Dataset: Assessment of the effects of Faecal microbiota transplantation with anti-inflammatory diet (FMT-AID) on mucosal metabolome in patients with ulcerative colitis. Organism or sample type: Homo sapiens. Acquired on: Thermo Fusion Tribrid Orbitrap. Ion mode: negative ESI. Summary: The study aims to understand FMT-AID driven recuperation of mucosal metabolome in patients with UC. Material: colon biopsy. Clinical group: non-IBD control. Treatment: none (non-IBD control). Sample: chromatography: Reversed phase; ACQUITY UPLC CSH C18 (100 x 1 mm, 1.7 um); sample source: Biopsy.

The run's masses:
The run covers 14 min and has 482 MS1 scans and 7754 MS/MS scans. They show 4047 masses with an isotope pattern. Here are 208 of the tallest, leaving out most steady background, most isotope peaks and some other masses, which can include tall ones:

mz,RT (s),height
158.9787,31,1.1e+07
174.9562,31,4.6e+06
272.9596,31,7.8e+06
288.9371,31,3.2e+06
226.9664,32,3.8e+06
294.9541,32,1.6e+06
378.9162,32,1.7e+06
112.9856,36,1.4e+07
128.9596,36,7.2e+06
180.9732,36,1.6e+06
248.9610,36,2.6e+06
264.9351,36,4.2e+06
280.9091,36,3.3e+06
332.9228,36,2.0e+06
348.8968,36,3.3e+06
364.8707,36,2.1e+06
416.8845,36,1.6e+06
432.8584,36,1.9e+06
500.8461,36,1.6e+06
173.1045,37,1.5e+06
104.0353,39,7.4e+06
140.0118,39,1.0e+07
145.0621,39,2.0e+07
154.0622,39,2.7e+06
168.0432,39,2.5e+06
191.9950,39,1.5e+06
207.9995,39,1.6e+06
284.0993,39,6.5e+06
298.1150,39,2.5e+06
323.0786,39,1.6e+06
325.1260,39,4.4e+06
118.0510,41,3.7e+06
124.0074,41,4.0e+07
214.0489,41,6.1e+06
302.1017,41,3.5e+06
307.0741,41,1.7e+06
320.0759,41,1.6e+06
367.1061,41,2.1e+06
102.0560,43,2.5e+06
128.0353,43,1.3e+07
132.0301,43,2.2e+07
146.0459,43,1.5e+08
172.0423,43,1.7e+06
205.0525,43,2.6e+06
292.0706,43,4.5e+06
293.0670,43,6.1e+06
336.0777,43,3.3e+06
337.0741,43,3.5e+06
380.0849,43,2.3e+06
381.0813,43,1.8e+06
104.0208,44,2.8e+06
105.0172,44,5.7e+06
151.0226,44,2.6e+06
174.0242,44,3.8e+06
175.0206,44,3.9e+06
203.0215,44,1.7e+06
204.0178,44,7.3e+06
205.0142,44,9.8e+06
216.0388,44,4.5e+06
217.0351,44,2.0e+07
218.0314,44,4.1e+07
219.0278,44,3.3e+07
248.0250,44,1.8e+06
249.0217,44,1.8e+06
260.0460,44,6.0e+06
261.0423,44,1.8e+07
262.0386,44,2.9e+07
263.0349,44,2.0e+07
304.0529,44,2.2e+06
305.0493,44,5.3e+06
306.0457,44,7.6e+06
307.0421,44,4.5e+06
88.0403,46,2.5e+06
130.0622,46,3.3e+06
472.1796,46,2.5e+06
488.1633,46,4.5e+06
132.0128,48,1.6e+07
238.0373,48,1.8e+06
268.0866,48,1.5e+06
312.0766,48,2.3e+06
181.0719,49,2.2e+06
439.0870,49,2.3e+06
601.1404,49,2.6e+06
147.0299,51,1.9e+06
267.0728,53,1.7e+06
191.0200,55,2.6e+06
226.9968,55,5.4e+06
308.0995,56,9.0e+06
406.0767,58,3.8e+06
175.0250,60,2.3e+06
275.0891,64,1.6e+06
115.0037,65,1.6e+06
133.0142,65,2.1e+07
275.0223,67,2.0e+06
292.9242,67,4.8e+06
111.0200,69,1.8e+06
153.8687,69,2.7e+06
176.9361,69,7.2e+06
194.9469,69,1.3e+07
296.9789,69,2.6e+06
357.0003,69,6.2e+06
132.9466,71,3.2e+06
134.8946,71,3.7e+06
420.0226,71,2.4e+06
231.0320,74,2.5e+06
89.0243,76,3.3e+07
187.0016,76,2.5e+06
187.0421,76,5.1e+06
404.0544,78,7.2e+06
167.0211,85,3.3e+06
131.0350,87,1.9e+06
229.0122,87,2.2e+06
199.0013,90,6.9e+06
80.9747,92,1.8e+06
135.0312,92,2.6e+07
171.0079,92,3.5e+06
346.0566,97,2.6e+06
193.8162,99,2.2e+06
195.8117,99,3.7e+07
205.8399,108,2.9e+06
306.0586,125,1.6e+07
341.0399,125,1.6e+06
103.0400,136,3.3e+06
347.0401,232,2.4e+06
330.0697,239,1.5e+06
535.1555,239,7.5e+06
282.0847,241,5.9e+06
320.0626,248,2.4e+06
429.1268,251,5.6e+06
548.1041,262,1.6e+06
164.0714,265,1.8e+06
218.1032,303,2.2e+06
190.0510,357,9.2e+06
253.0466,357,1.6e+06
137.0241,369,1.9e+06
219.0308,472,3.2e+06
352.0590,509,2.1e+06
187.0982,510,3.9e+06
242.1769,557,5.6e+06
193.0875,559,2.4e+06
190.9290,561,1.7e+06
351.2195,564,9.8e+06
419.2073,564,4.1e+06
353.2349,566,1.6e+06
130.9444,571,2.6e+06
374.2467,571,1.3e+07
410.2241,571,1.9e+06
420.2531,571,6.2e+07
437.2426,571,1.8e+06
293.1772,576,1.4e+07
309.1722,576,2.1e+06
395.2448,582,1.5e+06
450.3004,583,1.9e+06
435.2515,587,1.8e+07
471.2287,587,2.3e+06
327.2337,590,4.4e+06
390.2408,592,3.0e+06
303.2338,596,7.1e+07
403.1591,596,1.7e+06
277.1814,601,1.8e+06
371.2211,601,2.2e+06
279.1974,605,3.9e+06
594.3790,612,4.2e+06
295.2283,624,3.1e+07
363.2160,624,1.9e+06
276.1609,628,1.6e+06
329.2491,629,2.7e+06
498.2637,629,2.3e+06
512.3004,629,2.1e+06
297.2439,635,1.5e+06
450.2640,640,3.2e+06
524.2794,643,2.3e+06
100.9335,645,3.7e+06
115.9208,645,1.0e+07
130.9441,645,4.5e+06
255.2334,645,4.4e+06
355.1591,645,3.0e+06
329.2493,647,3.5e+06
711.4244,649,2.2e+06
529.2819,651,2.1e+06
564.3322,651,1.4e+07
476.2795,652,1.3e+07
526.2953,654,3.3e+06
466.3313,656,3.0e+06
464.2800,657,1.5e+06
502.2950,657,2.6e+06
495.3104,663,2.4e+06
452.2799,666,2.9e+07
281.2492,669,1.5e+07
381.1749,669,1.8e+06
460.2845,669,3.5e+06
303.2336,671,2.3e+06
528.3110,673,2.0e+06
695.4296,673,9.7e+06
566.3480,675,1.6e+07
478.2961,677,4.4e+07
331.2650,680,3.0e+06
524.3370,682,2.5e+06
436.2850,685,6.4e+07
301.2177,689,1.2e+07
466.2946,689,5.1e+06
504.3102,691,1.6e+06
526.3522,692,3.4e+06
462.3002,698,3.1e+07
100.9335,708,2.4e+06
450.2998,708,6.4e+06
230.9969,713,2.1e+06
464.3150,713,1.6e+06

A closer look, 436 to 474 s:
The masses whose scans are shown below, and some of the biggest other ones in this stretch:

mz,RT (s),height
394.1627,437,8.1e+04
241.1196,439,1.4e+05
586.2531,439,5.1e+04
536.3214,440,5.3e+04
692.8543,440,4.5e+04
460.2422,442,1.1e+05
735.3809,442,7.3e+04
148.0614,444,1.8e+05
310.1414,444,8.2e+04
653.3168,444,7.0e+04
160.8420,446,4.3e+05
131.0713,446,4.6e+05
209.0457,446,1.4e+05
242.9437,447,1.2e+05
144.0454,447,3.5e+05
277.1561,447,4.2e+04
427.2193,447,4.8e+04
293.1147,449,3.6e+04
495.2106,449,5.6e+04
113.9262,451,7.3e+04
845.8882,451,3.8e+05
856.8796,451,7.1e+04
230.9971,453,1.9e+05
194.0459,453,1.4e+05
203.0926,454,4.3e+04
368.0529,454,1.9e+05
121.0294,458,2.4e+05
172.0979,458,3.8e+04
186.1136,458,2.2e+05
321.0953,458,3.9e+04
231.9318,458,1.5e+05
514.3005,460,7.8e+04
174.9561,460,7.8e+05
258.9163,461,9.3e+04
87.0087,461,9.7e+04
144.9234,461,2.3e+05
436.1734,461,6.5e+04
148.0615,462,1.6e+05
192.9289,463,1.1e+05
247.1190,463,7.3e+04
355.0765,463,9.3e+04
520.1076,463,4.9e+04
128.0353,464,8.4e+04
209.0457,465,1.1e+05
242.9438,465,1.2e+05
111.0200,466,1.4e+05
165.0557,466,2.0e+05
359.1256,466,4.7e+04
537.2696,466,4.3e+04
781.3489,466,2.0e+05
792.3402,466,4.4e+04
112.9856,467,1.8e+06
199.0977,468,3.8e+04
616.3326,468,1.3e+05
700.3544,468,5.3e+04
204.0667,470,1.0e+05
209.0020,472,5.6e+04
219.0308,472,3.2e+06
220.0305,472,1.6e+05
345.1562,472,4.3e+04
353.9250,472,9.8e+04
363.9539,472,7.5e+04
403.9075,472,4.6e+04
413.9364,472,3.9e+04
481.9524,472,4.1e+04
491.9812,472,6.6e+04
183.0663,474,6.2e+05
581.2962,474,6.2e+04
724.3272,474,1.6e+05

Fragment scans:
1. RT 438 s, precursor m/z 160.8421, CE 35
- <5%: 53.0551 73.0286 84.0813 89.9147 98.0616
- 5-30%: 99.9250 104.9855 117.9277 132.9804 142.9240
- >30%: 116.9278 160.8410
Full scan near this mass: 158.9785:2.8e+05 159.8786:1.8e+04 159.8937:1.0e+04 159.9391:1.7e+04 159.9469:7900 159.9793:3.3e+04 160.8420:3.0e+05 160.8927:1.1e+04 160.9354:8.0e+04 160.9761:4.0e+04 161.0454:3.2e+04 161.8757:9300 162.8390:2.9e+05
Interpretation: Likely inorganic or metal-containing ion. (p = 0.80)

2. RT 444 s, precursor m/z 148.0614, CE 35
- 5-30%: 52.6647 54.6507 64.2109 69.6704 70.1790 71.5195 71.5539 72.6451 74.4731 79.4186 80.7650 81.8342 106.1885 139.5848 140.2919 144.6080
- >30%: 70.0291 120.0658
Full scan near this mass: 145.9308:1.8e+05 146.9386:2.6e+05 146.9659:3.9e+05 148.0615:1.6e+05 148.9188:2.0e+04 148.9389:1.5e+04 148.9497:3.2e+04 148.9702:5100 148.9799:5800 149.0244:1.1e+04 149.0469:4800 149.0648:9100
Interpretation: Ion formula probably C5H10NO4-. Much of the strong signal is not assigned to this ion.

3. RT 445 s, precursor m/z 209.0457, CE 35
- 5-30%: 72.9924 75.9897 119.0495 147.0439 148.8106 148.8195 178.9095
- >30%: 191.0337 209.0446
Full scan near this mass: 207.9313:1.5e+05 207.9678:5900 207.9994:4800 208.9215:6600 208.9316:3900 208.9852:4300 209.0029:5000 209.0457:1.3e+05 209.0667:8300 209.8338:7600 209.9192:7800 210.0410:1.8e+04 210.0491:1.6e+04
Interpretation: Ion C10H9O5-, likely [M-H]- of C10H10O5; structure open. (p = 0.97).
Structure candidates for C10H10O5 [M-H]-, most likely first:
  0.07 Cerberic acid B, O=C(O)c1cccc(CC(O)C(=O)O)c1
  0.03 4-(2-carboxy-2-hydroxyethyl)benzoic acid, O=C(O)c1ccc(CC(O)C(=O)O)cc1 (in silico)
  0.90 not listed
Peak formulas, by exact mass:
  m/z 209.0446 C10H9O5- (precursor)
  m/z 191.0337 C10H7O4- loss of H2O
  m/z 147.0439 C9H7O2- loss of CH2O3
  m/z 119.0495 C8H7O- loss of C2H2O4
  m/z 72.9924 C2HO3- loss of C8H8O2

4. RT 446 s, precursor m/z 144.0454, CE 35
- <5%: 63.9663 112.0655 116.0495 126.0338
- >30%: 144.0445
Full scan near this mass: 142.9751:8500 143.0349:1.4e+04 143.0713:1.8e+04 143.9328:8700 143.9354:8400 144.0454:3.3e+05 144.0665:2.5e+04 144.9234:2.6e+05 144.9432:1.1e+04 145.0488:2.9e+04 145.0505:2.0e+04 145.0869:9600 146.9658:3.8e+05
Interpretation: Ion C9H6NO-, likely [M-H]- of C9H7NO; structure open. (p = 0.97).
Structure candidates for C9H7NO [M-H]-, most likely first:
  0.42 Indole-3-carboxaldehyde, O=Cc1c[nH]c2ccccc12
  0.58 not listed
Peak formulas, by exact mass:
  m/z 144.0445 C9H6NO- (precursor)
  m/z 116.0495 C8H6N- loss of CO

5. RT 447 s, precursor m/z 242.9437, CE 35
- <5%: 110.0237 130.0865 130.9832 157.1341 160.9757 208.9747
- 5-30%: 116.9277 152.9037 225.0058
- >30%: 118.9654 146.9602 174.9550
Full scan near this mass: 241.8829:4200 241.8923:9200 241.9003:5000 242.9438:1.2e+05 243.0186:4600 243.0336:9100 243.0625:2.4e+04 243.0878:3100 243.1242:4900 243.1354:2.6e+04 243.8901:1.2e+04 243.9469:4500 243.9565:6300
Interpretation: Likely inorganic or metal-containing ion. A better scan would help confirm this. (p = 0.78)

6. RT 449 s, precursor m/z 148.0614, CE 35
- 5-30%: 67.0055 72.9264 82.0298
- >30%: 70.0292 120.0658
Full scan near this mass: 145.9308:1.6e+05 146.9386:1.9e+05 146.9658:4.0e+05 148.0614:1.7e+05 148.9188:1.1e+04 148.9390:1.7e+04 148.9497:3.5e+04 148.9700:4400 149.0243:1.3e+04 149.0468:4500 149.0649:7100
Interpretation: Ion formula probably C5H10NO4-. (p = 0.84).
Peak formulas, by exact mass:
  m/z 120.0658 C4H10NO3- loss of CO
  m/z 82.0298 C4H4NO-
  m/z 70.0292 C3H4NO- loss of C2H6O3
  m/z 67.0055 C3HNO-•

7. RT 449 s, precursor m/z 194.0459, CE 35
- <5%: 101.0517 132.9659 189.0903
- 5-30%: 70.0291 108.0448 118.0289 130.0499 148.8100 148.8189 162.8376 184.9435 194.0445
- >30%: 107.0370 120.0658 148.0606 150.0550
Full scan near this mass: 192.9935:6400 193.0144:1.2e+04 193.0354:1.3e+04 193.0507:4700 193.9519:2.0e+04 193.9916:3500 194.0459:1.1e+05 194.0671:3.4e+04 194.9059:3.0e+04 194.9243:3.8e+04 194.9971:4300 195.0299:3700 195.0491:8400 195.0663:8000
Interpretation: Likely N-Acetyl Mesalazine, CC(=O)Nc1ccc(O)c(C(=O)O)c1 (C9H9NO4, [M-H]-). A better scan would help confirm this. (p = 0.84).
Structure candidates for C9H9NO4 [M-H]-, most likely first:
  0.84 N-Acetyl Mesalazine, CC(=O)Nc1ccc(O)c(C(=O)O)c1
  0.16 not listed
Peak formulas, by exact mass:
  m/z 194.0445 C9H8NO4- (precursor)
  m/z 150.0550 C8H8NO2- loss of CO2
  m/z 118.0289 C7H4NO- loss of C2H4O3
  m/z 108.0448 C6H6NO- loss of C3H2O3
  m/z 107.0370 C6H5NO-•
  m/z 70.0291 C3H4NO- loss of C6H4O3

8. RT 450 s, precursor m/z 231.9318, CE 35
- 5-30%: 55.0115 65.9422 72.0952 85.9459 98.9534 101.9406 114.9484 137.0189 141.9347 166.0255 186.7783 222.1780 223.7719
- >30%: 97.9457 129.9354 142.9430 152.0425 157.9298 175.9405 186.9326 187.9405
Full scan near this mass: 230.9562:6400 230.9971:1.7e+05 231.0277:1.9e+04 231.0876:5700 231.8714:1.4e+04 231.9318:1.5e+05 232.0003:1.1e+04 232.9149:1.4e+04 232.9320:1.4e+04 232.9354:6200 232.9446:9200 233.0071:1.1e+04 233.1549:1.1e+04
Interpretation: Likely inorganic or metal-containing ion. (p = 0.80)

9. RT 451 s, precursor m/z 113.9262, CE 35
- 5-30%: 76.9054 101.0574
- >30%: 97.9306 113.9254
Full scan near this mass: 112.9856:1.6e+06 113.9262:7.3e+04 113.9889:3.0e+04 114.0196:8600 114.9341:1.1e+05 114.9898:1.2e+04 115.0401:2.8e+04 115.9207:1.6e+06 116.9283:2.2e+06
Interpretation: Likely inorganic or metal-containing ion. A better scan would help confirm this. (p = 0.55)

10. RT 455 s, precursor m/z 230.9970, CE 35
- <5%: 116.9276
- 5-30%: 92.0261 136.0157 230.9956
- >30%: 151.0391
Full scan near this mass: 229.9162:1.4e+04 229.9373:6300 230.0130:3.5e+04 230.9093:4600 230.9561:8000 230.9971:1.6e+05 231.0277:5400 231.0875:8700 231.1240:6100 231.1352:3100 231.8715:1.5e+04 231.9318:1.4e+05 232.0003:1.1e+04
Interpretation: Ion C8H7O6S-, likely [M-H]- of C8H8O6S; structure open. (p = 0.98).
Structure candidates for C8H8O6S [M-H]-, most likely first:
  0.49 methyl-4-hydroxybenzoate O-sulfate, COC(=O)c1ccc(OS(=O)(=O)O)cc1
  0.04 Vanillin-4-sulfate, COc1cc(C=O)ccc1OS(=O)(=O)O
  0.03 COC(=O)c1cccc(OS(=O)(=O)O)c1 (in silico)
  0.44 not listed
Peak formulas, by exact mass:
  m/z 230.9956 C8H7O6S- (precursor)
  m/z 151.0391 C8H7O3- loss of SO3
  m/z 136.0157 C7H4O3-•
  m/z 92.0261 C6H4O-•

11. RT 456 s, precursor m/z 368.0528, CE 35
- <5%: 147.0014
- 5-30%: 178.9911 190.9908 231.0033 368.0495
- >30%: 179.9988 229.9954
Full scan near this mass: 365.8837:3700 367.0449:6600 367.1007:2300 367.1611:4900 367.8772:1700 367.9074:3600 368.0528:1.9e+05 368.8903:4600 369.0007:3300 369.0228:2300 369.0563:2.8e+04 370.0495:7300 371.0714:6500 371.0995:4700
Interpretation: Ion C15H12F2N3O4S-, likely [M-H]- of C15H13F2N3O4S; structure open. (p = 0.97). Likely class: Benzimidazoles.
Structure candidates for C15H13F2N3O4S [M-H]-, most likely first:
  0.24 COc1c(CS(=O)c2nc3ccc(OC(F)F)cc3[nH]2)[nH]ccc1=O
  0.04 COc1ccnc(CS(=O)c2nc3ccc(OC(F)F)cc3[nH]2)c1O (in silico)
  0.72 not listed

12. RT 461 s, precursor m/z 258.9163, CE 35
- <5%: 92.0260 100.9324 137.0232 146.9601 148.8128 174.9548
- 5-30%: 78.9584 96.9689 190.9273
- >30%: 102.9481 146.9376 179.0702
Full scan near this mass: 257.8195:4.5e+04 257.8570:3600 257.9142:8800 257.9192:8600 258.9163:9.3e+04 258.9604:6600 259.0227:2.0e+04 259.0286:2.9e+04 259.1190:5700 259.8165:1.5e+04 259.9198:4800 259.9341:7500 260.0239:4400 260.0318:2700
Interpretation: Likely inorganic or metal-containing ion. (p = 0.80)

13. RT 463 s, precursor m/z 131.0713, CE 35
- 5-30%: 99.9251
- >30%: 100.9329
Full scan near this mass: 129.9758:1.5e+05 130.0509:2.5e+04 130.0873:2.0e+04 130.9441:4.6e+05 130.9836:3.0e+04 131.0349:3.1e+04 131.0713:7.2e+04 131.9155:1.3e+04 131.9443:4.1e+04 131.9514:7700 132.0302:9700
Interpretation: Likely inorganic or metal-containing ion. (p = 0.80) The spectrum may be mixed.

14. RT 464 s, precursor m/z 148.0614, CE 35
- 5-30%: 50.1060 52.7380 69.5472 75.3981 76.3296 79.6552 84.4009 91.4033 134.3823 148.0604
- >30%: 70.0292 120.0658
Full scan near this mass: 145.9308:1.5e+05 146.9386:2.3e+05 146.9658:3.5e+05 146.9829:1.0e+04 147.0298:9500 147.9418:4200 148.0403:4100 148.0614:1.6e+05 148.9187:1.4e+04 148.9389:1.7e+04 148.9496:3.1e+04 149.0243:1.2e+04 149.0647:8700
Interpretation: Ion formula probably C5H10NO4-. (p = 0.64).
Structure candidates for C5H11NO4 [M-H]-, most likely first:
  0.19 N-[1,3-dihydroxy-2-(hydroxymethyl)propan-2-yl]formamide, O=CNC(CO)(CO)CO
  0.04 N-(2,3,4-trihydroxybutyl)formamide, O=CNCC(O)C(O)CO
  0.77 not listed
Peak formulas, by exact mass:
  m/z 148.0604 C5H10NO4- (precursor)
  m/z 120.0658 C4H10NO3- loss of CO
  m/z 70.0292 C3H4NO- loss of C2H6O3

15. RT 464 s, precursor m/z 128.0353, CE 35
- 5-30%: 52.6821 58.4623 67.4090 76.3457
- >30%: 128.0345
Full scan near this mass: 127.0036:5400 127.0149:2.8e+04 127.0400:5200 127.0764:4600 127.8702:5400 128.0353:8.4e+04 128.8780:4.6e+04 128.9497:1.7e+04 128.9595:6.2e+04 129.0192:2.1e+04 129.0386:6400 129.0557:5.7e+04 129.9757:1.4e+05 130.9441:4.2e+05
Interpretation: Ion formula probably C5H6NO3-. A better scan would help confirm this.

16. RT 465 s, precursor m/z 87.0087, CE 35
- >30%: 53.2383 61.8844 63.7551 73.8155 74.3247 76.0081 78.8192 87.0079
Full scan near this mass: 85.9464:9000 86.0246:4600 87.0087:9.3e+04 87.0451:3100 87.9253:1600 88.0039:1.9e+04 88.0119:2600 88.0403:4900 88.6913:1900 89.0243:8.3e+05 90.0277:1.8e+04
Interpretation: Ion formula probably C3H3O3-. A better scan would help confirm this. Much of the strong signal is not assigned to this ion.

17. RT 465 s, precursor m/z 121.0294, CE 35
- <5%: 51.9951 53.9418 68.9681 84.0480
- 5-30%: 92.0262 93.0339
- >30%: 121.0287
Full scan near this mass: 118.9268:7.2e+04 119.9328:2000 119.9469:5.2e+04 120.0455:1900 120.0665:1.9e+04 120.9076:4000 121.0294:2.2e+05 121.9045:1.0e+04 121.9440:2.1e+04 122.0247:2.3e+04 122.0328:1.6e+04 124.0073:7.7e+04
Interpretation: Ion formula C7H5O2-; adduct and structure open. (p = 1.00). Likely class: Organooxygen compounds.
Peak formulas, by exact mass:
  m/z 121.0287 C7H5O2- (precursor)
  m/z 93.0339 C6H5O- loss of CO
  m/z 92.0262 C6H4O-•
  m/z 51.9951 C3O-•

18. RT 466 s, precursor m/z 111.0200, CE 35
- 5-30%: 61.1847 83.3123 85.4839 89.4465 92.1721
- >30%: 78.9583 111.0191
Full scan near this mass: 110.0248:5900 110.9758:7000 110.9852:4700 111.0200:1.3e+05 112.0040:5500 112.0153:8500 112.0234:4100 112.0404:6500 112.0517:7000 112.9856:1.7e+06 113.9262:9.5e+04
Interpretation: Ion formula probably C4H3N2O2-. A better scan would help confirm this.

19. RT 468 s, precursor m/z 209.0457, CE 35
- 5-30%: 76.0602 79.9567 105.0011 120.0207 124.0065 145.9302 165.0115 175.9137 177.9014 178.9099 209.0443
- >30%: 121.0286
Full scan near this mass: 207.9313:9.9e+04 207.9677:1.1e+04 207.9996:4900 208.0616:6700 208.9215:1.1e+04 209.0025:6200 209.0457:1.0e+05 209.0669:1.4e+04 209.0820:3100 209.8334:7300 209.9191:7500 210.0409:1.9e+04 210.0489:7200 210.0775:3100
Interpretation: Ion formula probably C10H9O5-. A better scan would help confirm this. (p = 0.86).
Peak formulas, by exact mass:
  m/z 209.0443 C10H9O5- (precursor)
  m/z 121.0286 C7H5O2- loss of C3H4O3
  m/z 120.0207 C7H4O2-•

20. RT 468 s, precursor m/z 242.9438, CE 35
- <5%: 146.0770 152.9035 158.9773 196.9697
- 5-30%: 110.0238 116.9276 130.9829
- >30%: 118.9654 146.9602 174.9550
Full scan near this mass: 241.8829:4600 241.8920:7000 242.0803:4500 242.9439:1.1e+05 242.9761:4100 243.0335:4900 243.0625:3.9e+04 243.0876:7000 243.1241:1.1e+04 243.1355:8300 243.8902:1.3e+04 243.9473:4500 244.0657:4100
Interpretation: Likely inorganic or metal-containing ion. A better scan would help confirm this. (p = 0.78)

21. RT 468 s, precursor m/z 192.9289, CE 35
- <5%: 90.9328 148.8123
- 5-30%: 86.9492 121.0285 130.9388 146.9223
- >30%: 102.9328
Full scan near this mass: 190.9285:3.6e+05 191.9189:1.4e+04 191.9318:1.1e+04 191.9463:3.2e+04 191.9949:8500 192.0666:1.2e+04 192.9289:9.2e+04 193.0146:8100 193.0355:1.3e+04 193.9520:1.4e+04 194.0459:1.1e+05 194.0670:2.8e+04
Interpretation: Likely inorganic or metal-containing ion. (p = 0.80)

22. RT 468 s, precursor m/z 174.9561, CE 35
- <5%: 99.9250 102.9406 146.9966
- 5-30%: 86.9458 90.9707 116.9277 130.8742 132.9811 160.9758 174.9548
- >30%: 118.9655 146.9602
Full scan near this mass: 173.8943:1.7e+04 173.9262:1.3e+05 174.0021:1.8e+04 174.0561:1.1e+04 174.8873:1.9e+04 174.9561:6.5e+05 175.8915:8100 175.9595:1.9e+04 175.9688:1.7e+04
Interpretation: Reads as calcium adduct ion (CaC3H3O6-). (p = 0.89)

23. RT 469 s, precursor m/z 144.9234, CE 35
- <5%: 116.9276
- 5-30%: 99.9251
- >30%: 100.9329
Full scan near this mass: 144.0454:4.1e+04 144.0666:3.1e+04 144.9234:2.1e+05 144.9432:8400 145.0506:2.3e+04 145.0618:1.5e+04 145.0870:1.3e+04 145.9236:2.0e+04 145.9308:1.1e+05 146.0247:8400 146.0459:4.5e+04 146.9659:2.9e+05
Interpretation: Likely inorganic or metal-containing ion. (p = 0.80)

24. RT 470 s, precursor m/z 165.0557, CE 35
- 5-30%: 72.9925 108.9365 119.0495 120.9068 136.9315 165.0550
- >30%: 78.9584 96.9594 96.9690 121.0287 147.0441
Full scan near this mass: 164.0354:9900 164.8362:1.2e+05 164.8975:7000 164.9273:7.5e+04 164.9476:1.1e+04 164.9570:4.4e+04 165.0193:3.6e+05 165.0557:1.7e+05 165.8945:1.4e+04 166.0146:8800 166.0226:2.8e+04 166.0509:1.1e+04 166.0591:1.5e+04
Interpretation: Ion formula C9H9O3-; adduct and structure open. (p = 1.00).
Peak formulas, by exact mass:
  m/z 165.0550 C9H9O3- (precursor)
  m/z 147.0441 C9H7O2- loss of H2O
  m/z 121.0287 C7H5O2- loss of C2H4O
  m/z 119.0495 C8H7O- loss of CH2O2
  m/z 72.9925 C2HO3- loss of C7H8

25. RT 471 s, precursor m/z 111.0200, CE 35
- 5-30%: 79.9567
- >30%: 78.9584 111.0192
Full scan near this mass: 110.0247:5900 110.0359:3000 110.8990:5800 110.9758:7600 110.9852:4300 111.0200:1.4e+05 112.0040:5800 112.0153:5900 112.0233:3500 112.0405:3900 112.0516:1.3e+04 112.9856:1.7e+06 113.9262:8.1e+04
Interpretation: Ion formula probably C4H3N2O2-. A better scan would help confirm this.

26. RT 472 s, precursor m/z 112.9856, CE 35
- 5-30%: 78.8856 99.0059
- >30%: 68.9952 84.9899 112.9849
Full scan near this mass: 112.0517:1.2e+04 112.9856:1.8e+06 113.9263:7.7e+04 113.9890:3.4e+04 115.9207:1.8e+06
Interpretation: Likely Trifluoroacetic acid, O=C(O)C(F)(F)F (C2HF3O2, [M-H]-). (p = 0.80).
Structure candidates for C2HF3O2 [M-H]-, most likely first:
  0.80 Trifluoroacetic acid, O=C(O)C(F)(F)F
  0.20 not listed
Peak formulas, by exact mass:
  m/z 112.9849 C2F3O2- (precursor)
  m/z 84.9899 CF3O- loss of CO
  m/z 68.9952 CF3- loss of CO2

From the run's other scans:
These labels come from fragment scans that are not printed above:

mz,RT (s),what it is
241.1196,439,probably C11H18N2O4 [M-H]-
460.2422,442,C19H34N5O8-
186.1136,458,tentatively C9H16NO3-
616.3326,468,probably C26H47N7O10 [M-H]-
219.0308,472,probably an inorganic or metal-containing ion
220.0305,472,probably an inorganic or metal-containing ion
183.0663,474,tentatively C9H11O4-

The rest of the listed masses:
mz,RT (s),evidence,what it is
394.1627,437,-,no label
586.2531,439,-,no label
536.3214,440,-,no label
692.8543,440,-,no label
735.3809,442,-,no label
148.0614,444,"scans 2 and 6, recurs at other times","tentatively C5H10NO4- (the spectrum may be mixed) (perhaps background, or a peak's tail)"
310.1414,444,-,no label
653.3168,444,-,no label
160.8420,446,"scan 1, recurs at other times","probably an inorganic or metal-containing ion (perhaps background, or a peak's tail)"
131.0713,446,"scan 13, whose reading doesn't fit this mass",no label
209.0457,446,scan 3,probably C10H10O5 [M-H]-
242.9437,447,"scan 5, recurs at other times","probably an inorganic or metal-containing ion (perhaps background, or a peak's tail)"
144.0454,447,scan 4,probably C9H7NO [M-H]-
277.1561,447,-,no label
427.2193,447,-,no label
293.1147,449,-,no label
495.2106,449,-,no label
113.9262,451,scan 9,probably an inorganic or metal-containing ion
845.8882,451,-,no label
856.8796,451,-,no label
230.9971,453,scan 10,probably C8H8O6S [M-H]-
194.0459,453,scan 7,"likely N-Acetyl Mesalazine, C9H9NO4 [M-H]-"
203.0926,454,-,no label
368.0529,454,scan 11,probably C15H13F2N3O4S [M-H]-
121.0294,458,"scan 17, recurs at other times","C7H5O2- (perhaps background, or a peak's tail)"
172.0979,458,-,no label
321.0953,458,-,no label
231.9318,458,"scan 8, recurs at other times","probably an inorganic or metal-containing ion (perhaps background, or a peak's tail)"
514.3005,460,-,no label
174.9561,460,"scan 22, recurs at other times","probably a calcium adduct ion (perhaps background, or a peak's tail)"
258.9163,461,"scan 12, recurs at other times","probably an inorganic or metal-containing ion (perhaps background, or a peak's tail)"
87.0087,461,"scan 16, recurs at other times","tentatively C3H3O3- (the spectrum may be mixed) (perhaps background, or a peak's tail)"
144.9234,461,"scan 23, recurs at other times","probably an inorganic or metal-containing ion (perhaps background, or a peak's tail)"
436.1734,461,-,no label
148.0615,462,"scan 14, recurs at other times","tentatively C5H10NO4- (perhaps background, or a peak's tail)"
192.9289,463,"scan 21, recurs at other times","probably an inorganic or metal-containing ion (perhaps background, or a peak's tail)"
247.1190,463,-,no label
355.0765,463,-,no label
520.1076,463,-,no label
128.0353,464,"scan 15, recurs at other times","tentatively C5H6NO3- (perhaps background, or a peak's tail)"
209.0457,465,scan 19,tentatively C10H9O5-
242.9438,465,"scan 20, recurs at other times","probably an inorganic or metal-containing ion (perhaps background, or a peak's tail)"
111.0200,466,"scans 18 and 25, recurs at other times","tentatively C4H3N2O2- (perhaps background, or a peak's tail)"
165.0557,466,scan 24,C9H9O3-
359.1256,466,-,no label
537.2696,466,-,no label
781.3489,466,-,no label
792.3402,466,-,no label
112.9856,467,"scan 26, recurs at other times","likely Trifluoroacetic acid, C2HF3O2 [M-H]-, usually a lab contaminant (perhaps background, or a peak's tail)"
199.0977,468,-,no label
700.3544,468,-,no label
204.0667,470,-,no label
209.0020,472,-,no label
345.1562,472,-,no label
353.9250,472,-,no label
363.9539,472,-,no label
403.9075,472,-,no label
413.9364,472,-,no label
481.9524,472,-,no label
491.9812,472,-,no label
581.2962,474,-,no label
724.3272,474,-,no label